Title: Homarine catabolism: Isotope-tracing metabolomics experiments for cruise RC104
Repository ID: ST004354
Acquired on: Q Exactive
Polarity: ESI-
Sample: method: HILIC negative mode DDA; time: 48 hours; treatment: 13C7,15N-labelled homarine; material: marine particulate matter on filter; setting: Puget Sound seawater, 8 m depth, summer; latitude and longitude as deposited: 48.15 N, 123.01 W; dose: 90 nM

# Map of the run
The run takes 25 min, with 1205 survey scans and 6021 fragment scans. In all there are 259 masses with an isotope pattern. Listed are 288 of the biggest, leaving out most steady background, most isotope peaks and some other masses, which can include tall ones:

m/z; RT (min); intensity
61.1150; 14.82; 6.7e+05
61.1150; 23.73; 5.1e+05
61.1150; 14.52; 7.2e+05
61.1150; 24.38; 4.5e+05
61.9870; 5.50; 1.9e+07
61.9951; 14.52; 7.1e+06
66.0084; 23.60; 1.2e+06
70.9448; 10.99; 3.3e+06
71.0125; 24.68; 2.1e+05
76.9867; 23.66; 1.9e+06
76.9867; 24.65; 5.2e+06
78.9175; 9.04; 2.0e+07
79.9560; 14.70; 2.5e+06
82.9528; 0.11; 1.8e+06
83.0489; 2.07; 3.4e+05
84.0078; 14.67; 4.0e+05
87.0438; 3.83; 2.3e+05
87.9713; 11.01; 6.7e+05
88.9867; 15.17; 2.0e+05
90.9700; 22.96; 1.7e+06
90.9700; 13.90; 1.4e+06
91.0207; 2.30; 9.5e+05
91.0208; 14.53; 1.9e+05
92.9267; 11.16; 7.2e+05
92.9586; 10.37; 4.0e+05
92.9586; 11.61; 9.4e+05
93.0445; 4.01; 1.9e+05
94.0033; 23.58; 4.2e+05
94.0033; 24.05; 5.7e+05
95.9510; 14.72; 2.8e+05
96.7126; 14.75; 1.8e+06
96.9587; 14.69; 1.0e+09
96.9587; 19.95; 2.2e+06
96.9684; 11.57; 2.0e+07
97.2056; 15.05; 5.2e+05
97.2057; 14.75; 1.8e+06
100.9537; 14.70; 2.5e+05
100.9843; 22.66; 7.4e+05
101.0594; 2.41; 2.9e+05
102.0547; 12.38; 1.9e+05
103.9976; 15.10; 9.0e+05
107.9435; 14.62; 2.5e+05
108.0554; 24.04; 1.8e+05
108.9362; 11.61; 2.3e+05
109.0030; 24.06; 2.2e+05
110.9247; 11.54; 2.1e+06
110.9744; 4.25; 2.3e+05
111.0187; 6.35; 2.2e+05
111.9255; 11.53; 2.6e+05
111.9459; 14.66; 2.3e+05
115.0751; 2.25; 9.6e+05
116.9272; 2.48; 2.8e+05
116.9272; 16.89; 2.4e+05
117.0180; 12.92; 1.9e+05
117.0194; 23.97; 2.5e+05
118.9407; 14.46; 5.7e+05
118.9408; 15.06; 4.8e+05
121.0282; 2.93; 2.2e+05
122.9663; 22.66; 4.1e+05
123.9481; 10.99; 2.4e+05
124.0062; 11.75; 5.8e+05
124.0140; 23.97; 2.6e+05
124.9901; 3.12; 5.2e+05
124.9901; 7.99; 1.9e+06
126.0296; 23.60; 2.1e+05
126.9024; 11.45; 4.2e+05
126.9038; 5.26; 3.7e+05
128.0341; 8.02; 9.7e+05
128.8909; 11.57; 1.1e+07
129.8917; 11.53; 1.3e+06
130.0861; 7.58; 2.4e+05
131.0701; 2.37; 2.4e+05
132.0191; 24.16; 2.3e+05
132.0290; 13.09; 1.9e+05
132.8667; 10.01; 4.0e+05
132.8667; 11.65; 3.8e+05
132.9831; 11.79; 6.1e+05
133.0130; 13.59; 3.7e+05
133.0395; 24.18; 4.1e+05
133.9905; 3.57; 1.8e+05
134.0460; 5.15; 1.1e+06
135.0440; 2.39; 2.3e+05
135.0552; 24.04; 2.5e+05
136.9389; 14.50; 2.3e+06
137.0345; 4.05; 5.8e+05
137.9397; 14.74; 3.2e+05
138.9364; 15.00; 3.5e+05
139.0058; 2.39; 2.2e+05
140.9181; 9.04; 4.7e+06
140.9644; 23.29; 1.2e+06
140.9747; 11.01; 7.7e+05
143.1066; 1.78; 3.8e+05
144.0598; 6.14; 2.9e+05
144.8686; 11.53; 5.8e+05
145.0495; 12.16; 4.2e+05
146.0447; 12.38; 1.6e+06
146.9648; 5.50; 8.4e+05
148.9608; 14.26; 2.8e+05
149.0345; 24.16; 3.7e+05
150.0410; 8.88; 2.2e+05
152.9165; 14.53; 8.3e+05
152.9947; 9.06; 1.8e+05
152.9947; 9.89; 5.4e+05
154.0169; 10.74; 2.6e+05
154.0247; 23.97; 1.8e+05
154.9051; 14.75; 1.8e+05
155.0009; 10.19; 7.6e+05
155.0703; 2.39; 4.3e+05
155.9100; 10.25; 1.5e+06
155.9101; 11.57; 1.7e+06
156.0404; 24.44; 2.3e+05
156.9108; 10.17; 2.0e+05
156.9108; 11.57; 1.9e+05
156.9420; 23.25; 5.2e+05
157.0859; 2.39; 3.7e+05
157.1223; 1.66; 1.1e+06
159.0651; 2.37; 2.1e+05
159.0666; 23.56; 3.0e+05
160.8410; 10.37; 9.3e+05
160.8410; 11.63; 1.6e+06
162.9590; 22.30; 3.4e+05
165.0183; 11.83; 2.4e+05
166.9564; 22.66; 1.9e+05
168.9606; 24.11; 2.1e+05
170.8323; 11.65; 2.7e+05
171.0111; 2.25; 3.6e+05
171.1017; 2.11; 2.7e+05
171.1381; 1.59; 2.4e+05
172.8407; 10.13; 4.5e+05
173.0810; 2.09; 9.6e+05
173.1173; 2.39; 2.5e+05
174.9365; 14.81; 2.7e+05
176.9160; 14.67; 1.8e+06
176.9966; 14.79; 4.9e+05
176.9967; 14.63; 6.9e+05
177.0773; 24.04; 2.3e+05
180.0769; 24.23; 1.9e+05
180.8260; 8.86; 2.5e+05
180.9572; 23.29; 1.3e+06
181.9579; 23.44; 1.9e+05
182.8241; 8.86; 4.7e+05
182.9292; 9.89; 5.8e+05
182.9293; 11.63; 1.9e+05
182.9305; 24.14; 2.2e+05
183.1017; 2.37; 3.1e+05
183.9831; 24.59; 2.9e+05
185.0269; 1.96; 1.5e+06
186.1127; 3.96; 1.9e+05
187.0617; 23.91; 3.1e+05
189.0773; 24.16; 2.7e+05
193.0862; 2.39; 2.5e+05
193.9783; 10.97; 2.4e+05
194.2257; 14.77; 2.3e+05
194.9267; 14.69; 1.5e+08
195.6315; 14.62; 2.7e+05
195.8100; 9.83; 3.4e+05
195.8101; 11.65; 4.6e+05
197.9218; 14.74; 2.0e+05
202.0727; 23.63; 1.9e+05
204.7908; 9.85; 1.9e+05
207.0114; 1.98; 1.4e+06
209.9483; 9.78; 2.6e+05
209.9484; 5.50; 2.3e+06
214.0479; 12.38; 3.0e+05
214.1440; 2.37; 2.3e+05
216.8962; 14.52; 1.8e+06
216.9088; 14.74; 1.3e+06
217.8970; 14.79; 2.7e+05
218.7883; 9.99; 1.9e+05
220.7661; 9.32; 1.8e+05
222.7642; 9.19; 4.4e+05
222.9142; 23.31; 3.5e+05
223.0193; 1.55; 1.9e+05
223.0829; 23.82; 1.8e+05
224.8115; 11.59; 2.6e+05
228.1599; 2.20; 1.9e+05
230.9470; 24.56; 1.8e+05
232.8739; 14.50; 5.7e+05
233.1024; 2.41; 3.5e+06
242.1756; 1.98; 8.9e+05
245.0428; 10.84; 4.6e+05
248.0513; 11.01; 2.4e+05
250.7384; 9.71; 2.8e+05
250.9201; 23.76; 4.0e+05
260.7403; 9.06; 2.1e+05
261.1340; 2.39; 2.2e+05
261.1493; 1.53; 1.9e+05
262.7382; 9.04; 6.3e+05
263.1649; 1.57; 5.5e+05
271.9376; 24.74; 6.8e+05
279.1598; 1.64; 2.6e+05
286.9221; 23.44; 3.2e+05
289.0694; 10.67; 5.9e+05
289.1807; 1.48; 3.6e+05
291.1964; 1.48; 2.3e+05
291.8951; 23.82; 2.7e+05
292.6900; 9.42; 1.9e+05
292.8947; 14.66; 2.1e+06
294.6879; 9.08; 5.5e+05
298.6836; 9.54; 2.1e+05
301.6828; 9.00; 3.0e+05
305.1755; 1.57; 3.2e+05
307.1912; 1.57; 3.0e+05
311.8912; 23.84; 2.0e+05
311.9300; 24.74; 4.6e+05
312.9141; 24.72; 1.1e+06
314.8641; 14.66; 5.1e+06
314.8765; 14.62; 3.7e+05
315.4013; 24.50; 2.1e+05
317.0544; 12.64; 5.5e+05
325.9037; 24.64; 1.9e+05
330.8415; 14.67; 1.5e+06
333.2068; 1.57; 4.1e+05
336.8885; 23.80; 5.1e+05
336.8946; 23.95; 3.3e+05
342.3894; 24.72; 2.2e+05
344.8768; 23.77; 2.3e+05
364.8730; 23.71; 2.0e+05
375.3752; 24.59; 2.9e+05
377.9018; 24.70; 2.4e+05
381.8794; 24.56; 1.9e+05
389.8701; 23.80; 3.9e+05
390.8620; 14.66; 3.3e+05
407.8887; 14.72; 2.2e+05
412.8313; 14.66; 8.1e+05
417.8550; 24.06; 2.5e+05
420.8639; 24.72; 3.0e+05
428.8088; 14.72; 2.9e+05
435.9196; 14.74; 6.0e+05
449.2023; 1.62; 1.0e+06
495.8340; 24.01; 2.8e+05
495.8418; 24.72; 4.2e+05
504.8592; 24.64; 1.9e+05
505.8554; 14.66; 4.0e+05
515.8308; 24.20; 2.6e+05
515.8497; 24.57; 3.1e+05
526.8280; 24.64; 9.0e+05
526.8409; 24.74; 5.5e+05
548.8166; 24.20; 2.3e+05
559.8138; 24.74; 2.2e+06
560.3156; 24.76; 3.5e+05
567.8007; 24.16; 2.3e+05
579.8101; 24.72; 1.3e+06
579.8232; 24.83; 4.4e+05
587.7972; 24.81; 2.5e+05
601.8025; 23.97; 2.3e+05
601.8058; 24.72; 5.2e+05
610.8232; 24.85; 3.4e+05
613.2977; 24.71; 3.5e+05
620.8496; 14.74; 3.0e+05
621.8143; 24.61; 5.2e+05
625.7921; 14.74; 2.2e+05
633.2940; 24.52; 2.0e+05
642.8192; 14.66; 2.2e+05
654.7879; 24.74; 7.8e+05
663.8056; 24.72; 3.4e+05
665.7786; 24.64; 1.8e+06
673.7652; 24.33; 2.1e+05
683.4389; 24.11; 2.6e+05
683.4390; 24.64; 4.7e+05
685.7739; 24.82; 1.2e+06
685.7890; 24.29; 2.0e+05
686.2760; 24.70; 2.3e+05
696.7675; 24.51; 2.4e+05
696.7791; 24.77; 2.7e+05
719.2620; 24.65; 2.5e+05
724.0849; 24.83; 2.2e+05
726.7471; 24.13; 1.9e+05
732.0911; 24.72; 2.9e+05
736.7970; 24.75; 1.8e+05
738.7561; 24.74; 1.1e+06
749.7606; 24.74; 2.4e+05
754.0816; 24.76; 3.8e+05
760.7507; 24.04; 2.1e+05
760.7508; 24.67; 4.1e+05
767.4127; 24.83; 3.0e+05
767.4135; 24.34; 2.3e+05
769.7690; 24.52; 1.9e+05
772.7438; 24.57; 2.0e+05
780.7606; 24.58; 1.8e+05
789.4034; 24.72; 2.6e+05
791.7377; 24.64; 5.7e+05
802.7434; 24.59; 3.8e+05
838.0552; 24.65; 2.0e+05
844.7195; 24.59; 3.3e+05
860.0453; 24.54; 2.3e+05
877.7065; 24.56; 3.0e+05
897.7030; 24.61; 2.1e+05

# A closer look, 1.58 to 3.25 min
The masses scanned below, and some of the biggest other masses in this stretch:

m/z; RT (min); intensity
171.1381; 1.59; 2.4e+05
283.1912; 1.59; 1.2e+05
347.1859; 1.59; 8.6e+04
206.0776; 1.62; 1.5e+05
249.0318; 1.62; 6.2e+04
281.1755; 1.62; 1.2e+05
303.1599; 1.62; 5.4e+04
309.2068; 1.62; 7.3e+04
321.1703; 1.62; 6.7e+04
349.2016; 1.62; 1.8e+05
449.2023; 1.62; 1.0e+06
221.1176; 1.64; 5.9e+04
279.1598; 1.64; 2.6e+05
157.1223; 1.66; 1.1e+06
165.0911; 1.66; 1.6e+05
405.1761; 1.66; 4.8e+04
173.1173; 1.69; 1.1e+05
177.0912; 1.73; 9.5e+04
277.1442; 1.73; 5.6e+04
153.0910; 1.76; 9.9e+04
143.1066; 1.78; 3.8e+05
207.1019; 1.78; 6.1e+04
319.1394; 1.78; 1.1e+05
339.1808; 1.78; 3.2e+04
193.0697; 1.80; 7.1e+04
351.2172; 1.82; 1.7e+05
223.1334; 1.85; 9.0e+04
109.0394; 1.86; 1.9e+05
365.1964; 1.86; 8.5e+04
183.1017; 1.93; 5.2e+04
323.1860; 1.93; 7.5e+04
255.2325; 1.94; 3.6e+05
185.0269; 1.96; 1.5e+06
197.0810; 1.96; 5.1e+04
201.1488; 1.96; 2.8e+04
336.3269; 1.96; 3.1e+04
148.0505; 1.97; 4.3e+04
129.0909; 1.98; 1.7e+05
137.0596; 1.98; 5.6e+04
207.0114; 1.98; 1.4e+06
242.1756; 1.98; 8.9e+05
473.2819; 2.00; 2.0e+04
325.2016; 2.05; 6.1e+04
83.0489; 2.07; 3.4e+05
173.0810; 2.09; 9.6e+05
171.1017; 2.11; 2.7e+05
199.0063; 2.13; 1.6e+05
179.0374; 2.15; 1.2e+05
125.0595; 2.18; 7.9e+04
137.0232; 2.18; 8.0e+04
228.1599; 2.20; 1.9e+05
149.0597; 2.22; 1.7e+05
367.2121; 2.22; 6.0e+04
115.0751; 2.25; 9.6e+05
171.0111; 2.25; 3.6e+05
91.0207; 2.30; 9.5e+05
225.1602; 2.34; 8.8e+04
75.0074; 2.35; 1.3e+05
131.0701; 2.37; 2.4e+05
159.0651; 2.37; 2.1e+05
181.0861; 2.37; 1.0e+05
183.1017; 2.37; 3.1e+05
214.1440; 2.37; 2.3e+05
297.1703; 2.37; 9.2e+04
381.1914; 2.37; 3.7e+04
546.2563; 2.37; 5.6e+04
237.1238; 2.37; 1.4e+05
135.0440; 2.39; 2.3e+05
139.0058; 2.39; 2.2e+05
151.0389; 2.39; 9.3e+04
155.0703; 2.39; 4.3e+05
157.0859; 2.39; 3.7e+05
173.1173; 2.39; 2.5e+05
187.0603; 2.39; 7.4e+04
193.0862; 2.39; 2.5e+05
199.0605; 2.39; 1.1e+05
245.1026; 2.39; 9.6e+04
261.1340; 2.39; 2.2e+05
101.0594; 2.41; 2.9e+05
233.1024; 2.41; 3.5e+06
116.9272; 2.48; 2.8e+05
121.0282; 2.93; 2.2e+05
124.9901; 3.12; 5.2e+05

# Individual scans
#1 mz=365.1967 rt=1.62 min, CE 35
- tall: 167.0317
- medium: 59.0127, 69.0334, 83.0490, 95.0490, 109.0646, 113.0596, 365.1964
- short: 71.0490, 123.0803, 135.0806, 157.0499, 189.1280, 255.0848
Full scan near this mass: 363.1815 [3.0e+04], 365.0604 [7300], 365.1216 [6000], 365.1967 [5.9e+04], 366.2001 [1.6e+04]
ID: Ion C20H29O6-, likely [M-H]- of C20H30O6; structure open.

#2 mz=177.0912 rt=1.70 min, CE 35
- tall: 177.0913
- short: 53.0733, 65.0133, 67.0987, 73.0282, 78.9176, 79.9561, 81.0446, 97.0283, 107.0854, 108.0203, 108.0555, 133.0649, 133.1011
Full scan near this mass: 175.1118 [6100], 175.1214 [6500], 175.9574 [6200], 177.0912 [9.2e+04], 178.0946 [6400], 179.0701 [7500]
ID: Mass differences fit CO2 to 133.1011. Small ions: 108.0203 C4H2N3O-.

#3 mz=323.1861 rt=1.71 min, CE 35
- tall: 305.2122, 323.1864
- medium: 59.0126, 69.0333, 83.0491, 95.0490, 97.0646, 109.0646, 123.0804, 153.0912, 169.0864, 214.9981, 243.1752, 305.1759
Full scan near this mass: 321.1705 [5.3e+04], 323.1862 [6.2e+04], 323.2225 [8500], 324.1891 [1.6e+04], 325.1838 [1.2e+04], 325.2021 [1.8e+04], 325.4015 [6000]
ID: Ion C18H27O5-, likely [M-H]- of C18H28O5; structure open.

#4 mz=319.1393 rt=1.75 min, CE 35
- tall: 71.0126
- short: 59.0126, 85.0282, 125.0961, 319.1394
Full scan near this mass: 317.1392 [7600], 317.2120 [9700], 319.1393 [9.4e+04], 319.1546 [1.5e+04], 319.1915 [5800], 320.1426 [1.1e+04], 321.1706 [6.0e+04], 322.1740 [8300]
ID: Best ion formula, uncertain: C14H23O8-.

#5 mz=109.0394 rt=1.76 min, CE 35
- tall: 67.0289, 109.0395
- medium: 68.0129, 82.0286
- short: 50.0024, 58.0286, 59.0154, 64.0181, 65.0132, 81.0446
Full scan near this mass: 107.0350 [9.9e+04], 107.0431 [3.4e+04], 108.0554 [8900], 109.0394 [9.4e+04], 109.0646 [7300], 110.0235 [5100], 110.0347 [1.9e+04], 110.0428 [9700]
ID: Mass differences fit HCN to 82.0286, C2H2O to 67.0289.

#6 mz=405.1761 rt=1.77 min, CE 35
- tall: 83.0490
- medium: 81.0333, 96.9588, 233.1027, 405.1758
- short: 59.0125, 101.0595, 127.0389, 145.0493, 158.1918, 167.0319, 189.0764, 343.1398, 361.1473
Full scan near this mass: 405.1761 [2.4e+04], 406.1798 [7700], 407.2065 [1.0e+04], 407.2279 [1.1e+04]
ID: Best ion formula, uncertain: C18H29O10-.

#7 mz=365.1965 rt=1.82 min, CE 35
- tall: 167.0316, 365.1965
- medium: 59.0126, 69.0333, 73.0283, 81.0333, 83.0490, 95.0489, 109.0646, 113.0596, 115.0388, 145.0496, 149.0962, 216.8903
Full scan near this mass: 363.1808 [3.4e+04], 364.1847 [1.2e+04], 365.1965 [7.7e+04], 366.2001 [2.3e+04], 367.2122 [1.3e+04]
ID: Ion formula C20H29O6-; adduct and structure open.

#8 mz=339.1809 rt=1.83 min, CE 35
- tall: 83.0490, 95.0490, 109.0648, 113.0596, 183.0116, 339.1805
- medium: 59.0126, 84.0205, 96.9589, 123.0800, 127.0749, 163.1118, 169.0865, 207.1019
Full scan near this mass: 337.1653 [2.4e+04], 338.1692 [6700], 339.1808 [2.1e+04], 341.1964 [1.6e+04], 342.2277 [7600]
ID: Best ion formula, uncertain: C18H27O6-.

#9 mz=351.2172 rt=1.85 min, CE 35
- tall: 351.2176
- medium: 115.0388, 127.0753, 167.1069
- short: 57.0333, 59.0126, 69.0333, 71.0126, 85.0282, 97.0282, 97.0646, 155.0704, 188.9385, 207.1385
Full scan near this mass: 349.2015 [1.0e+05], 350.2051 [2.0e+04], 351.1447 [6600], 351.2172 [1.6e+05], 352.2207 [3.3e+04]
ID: Ion C20H31O5-, likely [M-H]- of C20H32O5; structure open.

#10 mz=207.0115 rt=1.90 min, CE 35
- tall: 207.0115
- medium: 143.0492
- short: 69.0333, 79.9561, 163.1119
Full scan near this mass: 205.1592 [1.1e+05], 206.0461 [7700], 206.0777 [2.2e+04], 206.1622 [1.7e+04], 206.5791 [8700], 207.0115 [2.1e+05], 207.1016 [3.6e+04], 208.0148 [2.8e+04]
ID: Ion formula C10H7O3S-; adduct and structure open. This scan alone may not settle the call.

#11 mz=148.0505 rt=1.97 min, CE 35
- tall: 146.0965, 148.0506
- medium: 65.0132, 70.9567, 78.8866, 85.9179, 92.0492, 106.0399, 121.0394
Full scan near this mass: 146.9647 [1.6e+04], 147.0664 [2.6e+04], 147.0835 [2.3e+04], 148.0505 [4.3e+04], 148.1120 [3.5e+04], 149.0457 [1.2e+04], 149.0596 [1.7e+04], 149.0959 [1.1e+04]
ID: Mass differences fit C2H2O to 106.0399. The spectrum may be mixed.

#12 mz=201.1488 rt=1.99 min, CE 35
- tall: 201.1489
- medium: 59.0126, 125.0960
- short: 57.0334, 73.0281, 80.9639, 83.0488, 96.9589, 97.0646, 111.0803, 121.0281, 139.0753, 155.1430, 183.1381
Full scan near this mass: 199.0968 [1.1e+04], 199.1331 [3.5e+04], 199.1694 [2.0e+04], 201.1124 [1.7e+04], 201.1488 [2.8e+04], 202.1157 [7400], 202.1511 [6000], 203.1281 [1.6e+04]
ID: Mass differences fit H2O to 183.1381, CH2O2 to 155.1430.

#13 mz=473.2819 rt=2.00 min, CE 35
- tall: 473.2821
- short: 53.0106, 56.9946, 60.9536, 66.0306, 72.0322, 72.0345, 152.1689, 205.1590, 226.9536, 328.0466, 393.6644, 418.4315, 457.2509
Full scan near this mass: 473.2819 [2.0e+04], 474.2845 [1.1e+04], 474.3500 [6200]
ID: Best ion formula, uncertain: C28H42O4P-. This scan alone may not settle the call.

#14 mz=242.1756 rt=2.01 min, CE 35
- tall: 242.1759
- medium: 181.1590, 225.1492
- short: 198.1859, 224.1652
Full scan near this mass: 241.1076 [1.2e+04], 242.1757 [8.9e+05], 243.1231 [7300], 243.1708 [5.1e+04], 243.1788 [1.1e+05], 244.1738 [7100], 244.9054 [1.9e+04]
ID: Ion C13H24NO3-, likely [M-H]- of C13H25NO3; structure open.

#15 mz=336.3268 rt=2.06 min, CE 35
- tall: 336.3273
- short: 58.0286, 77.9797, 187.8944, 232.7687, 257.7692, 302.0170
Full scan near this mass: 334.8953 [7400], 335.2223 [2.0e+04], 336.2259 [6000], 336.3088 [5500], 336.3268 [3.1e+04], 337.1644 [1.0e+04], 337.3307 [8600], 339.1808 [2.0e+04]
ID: Best ion formula, uncertain: C22H42NO-. This scan alone may not settle the call.

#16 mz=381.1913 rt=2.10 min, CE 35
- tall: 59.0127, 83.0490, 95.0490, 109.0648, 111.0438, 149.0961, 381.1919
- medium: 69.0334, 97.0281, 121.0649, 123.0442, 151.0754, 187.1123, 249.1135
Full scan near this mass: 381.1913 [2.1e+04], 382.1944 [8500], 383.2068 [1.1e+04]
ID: Ion formula C20H29O7-; adduct and structure open. This scan alone may not settle the call.

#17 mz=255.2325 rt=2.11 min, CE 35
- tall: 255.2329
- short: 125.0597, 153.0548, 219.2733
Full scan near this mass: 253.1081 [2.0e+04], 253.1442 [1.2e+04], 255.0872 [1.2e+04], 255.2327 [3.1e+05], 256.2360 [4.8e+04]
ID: Ion formula C16H31O2-; adduct and structure open.

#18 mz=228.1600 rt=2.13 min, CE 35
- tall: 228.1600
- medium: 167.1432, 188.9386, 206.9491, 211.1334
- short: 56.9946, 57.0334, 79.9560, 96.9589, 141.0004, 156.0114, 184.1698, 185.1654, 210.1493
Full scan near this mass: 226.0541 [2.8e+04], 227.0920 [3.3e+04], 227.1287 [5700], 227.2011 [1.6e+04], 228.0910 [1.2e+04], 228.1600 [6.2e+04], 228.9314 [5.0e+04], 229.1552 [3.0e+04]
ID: Ion C12H22NO3-, likely [M-H]- of C12H23NO3; structure open.

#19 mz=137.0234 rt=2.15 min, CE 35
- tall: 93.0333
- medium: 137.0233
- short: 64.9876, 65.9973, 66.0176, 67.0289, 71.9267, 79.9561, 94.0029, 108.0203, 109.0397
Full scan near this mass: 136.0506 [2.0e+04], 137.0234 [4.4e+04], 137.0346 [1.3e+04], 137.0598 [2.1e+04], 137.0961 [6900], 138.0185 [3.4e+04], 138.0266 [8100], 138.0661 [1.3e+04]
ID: Mass differences fit CO2 to 93.0333. Small ions: 108.0203 C4H2N3O-. The spectrum may be mixed.

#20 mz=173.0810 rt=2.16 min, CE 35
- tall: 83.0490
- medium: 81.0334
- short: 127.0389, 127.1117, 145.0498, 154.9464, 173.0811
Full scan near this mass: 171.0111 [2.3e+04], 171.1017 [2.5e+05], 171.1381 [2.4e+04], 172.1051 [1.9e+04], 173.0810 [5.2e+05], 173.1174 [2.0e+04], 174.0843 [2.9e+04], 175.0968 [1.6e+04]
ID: Ion C8H13O4-, likely [M-H]- of C8H14O4; structure open.

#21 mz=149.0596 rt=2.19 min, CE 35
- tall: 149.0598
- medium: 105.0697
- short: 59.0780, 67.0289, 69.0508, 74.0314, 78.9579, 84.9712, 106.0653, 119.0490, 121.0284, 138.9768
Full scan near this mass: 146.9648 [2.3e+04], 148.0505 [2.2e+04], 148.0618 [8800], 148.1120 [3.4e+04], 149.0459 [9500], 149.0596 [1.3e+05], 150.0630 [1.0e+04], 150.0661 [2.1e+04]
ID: Mass differences fit CH2O to 119.0490, CO2 to 105.0697.

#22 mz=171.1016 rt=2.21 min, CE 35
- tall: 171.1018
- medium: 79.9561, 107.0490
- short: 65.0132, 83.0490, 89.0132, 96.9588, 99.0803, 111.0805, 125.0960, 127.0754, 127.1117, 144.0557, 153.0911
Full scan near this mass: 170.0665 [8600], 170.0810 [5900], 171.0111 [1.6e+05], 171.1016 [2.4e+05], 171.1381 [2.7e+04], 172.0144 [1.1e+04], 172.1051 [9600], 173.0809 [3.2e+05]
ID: Ion formula C9H15O3-; adduct and structure open. This scan alone may not settle the call.

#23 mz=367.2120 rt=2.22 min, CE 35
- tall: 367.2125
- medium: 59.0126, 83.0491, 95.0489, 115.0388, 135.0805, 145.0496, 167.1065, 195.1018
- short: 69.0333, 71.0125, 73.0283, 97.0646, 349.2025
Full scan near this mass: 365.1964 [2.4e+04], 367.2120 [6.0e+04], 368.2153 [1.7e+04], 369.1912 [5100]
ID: Best ion formula, uncertain: C20H31O6-. This scan alone may not settle the call.

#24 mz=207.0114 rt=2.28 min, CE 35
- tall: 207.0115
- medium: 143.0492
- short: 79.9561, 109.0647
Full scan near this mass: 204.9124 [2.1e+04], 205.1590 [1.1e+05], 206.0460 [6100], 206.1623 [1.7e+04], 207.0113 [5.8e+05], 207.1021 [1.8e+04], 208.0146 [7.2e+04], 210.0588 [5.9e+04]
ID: Ion formula C10H7O3S-; adduct and structure open. This scan alone may not settle the call.

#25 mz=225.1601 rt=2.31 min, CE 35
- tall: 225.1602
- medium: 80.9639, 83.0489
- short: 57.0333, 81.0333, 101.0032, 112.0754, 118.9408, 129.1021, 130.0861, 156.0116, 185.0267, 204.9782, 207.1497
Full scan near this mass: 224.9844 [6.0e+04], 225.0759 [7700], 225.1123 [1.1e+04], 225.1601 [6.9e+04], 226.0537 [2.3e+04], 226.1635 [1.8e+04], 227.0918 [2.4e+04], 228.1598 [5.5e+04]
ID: Ion formula C12H21N2O2-; adduct and structure open. This scan alone may not settle the call. The spectrum may be mixed.

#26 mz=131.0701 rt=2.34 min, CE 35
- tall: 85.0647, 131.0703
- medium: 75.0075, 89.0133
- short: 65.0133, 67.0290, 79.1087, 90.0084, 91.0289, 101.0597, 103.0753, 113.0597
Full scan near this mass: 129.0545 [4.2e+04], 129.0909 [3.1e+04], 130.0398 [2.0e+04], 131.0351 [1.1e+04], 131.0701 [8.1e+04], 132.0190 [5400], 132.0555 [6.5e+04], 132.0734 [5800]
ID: Mass differences fit CH2O2 to 85.0647, C4H8 to 75.0075.

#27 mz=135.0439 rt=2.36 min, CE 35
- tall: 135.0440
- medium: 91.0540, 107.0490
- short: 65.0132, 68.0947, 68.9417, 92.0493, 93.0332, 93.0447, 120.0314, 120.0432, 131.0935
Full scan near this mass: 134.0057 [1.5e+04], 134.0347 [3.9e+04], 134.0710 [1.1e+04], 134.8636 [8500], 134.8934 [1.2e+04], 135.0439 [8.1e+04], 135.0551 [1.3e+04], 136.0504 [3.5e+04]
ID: Mass differences fit CO to 107.0490, C2H2O to 93.0332, CO2 to 91.0540.

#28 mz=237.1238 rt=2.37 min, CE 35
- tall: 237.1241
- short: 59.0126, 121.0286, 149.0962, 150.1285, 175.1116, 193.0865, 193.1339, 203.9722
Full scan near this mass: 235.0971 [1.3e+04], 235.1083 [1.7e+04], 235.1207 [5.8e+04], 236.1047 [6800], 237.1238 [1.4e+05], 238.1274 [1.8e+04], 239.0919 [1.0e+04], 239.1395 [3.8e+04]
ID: Ion formula C12H17N2O3-; adduct and structure open. This scan alone may not settle the call.

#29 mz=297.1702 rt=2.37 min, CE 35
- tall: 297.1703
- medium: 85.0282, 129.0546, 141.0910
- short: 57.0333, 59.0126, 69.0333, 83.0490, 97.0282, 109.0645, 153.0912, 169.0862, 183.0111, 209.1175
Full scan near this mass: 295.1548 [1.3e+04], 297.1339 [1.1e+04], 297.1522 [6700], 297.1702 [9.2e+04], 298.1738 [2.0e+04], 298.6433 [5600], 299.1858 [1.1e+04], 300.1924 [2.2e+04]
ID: Ion formula C16H25O5-; adduct and structure open. This scan alone may not settle the call.

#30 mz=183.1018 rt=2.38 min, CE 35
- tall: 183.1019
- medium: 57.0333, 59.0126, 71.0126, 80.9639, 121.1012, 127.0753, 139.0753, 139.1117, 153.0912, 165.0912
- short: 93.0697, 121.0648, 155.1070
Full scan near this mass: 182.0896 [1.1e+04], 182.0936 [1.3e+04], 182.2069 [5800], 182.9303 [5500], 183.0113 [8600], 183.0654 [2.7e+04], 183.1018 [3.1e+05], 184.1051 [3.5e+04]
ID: Ion formula C10H15O3-; adduct and structure open. This scan alone may not settle the call.

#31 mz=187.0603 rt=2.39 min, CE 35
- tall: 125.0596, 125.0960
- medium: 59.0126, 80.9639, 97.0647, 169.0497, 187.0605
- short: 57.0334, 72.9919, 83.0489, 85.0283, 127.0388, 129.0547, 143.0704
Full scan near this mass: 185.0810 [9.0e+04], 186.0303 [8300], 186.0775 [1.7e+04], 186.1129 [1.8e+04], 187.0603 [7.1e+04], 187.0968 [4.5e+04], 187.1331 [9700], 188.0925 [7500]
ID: Best ion formula, uncertain: C8H11O5-. This scan alone may not settle the call.

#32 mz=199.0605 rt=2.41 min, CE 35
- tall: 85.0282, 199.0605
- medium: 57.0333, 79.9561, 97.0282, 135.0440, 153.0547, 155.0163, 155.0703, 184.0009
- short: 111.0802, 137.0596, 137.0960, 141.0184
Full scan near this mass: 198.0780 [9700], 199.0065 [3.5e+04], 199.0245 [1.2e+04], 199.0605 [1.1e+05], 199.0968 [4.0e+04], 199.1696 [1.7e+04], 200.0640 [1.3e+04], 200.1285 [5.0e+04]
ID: Best ion formula, uncertain: C9H11O5-. This ion alone may not settle the call. The spectrum may be mixed.

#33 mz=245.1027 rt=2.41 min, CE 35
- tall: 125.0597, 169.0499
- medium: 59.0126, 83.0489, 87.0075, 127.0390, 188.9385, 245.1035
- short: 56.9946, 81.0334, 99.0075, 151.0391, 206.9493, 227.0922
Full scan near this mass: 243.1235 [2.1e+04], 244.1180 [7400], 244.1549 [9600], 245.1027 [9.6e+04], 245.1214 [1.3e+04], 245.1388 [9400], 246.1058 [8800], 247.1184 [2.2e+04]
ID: Best ion formula, uncertain: C11H17O6-.

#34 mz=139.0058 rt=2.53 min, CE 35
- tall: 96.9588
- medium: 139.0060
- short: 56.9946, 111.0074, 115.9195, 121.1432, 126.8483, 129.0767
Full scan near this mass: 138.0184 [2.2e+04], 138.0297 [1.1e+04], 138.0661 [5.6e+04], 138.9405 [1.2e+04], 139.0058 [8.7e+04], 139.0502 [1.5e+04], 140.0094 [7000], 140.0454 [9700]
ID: Mass differences fit C3H6 to 96.9588. Formula candidates: C4H8FS2-, score 1.00.

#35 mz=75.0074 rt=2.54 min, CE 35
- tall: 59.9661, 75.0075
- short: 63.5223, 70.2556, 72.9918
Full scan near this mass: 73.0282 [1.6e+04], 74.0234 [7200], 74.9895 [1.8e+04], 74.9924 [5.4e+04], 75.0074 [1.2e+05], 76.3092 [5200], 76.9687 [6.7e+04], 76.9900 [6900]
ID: Likely inorganic or metal-containing ion. This scan alone may not settle the call.

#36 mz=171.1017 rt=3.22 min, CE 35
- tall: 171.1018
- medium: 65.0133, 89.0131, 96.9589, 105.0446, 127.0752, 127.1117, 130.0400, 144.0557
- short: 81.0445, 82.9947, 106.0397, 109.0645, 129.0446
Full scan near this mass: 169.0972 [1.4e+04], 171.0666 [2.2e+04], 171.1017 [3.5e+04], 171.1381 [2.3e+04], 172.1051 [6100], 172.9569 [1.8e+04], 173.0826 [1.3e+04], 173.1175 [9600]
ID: Mass differences fit CO2 to 127.1117. The spectrum may be mixed.

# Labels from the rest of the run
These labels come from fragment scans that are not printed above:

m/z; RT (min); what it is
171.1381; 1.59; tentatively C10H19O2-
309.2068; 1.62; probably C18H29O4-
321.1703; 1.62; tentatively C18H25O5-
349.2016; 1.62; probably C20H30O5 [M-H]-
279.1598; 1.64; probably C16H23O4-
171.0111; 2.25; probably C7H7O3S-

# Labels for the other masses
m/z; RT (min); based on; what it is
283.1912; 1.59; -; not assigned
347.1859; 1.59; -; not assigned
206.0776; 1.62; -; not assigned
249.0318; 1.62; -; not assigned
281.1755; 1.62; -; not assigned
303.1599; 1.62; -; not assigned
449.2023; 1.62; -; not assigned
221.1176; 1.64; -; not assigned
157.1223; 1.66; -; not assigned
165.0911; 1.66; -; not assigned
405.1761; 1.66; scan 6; tentatively C18H29O10-
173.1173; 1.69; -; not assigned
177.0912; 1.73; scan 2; not assigned
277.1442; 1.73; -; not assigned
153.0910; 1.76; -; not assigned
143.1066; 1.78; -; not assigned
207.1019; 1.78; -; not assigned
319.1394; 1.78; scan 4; tentatively C14H23O8-
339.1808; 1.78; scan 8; tentatively C18H27O6-
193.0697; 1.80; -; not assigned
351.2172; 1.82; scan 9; probably C20H32O5 [M-H]-
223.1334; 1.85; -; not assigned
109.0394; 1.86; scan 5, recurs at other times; not assigned (perhaps background, or a peak's tail)
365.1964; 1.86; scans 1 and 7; probably C20H30O6 [M-H]-
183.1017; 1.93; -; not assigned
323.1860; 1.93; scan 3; probably C18H28O5 [M-H]-
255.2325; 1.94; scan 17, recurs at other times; probably C16H31O2- (perhaps background, or a peak's tail)
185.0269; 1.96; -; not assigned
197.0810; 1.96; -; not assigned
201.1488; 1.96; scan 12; not assigned
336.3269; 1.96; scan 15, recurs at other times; tentatively C22H42NO- (perhaps background, or a peak's tail)
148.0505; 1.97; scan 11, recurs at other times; not assigned (perhaps background, or a peak's tail)
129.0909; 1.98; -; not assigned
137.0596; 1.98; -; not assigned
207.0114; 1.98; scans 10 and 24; probably C10H7O3S-
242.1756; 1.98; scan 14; probably C13H25NO3 [M-H]-
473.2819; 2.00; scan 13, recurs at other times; tentatively C28H42O4P- (perhaps background, or a peak's tail)
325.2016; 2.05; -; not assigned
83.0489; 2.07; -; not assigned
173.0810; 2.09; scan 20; probably C8H14O4 [M-H]-
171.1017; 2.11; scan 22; probably C9H15O3-
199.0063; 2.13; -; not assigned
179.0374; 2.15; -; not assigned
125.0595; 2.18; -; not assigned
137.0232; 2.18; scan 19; not assigned
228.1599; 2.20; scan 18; probably C12H23NO3 [M-H]-
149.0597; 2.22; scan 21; not assigned
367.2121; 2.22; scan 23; tentatively C20H31O6-
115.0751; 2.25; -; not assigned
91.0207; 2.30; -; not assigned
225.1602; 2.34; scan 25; probably C12H21N2O2- (the spectrum may be mixed)
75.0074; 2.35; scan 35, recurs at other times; probably an inorganic or metal-containing ion (perhaps background, or a peak's tail)
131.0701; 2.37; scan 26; not assigned
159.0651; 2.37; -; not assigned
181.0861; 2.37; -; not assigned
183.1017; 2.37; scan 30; probably C10H15O3-
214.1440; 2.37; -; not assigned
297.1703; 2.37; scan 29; probably C16H25O5-
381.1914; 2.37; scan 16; probably C20H29O7-
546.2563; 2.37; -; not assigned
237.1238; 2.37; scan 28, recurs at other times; probably C12H17N2O3- (perhaps background, or a peak's tail)
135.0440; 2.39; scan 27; not assigned
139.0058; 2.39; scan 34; not assigned
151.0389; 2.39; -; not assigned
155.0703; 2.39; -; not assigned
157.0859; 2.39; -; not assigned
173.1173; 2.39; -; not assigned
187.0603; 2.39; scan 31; tentatively C8H11O5-
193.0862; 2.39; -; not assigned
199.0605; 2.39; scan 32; tentatively C9H11O5- (the spectrum may be mixed)
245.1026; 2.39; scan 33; tentatively C11H17O6-
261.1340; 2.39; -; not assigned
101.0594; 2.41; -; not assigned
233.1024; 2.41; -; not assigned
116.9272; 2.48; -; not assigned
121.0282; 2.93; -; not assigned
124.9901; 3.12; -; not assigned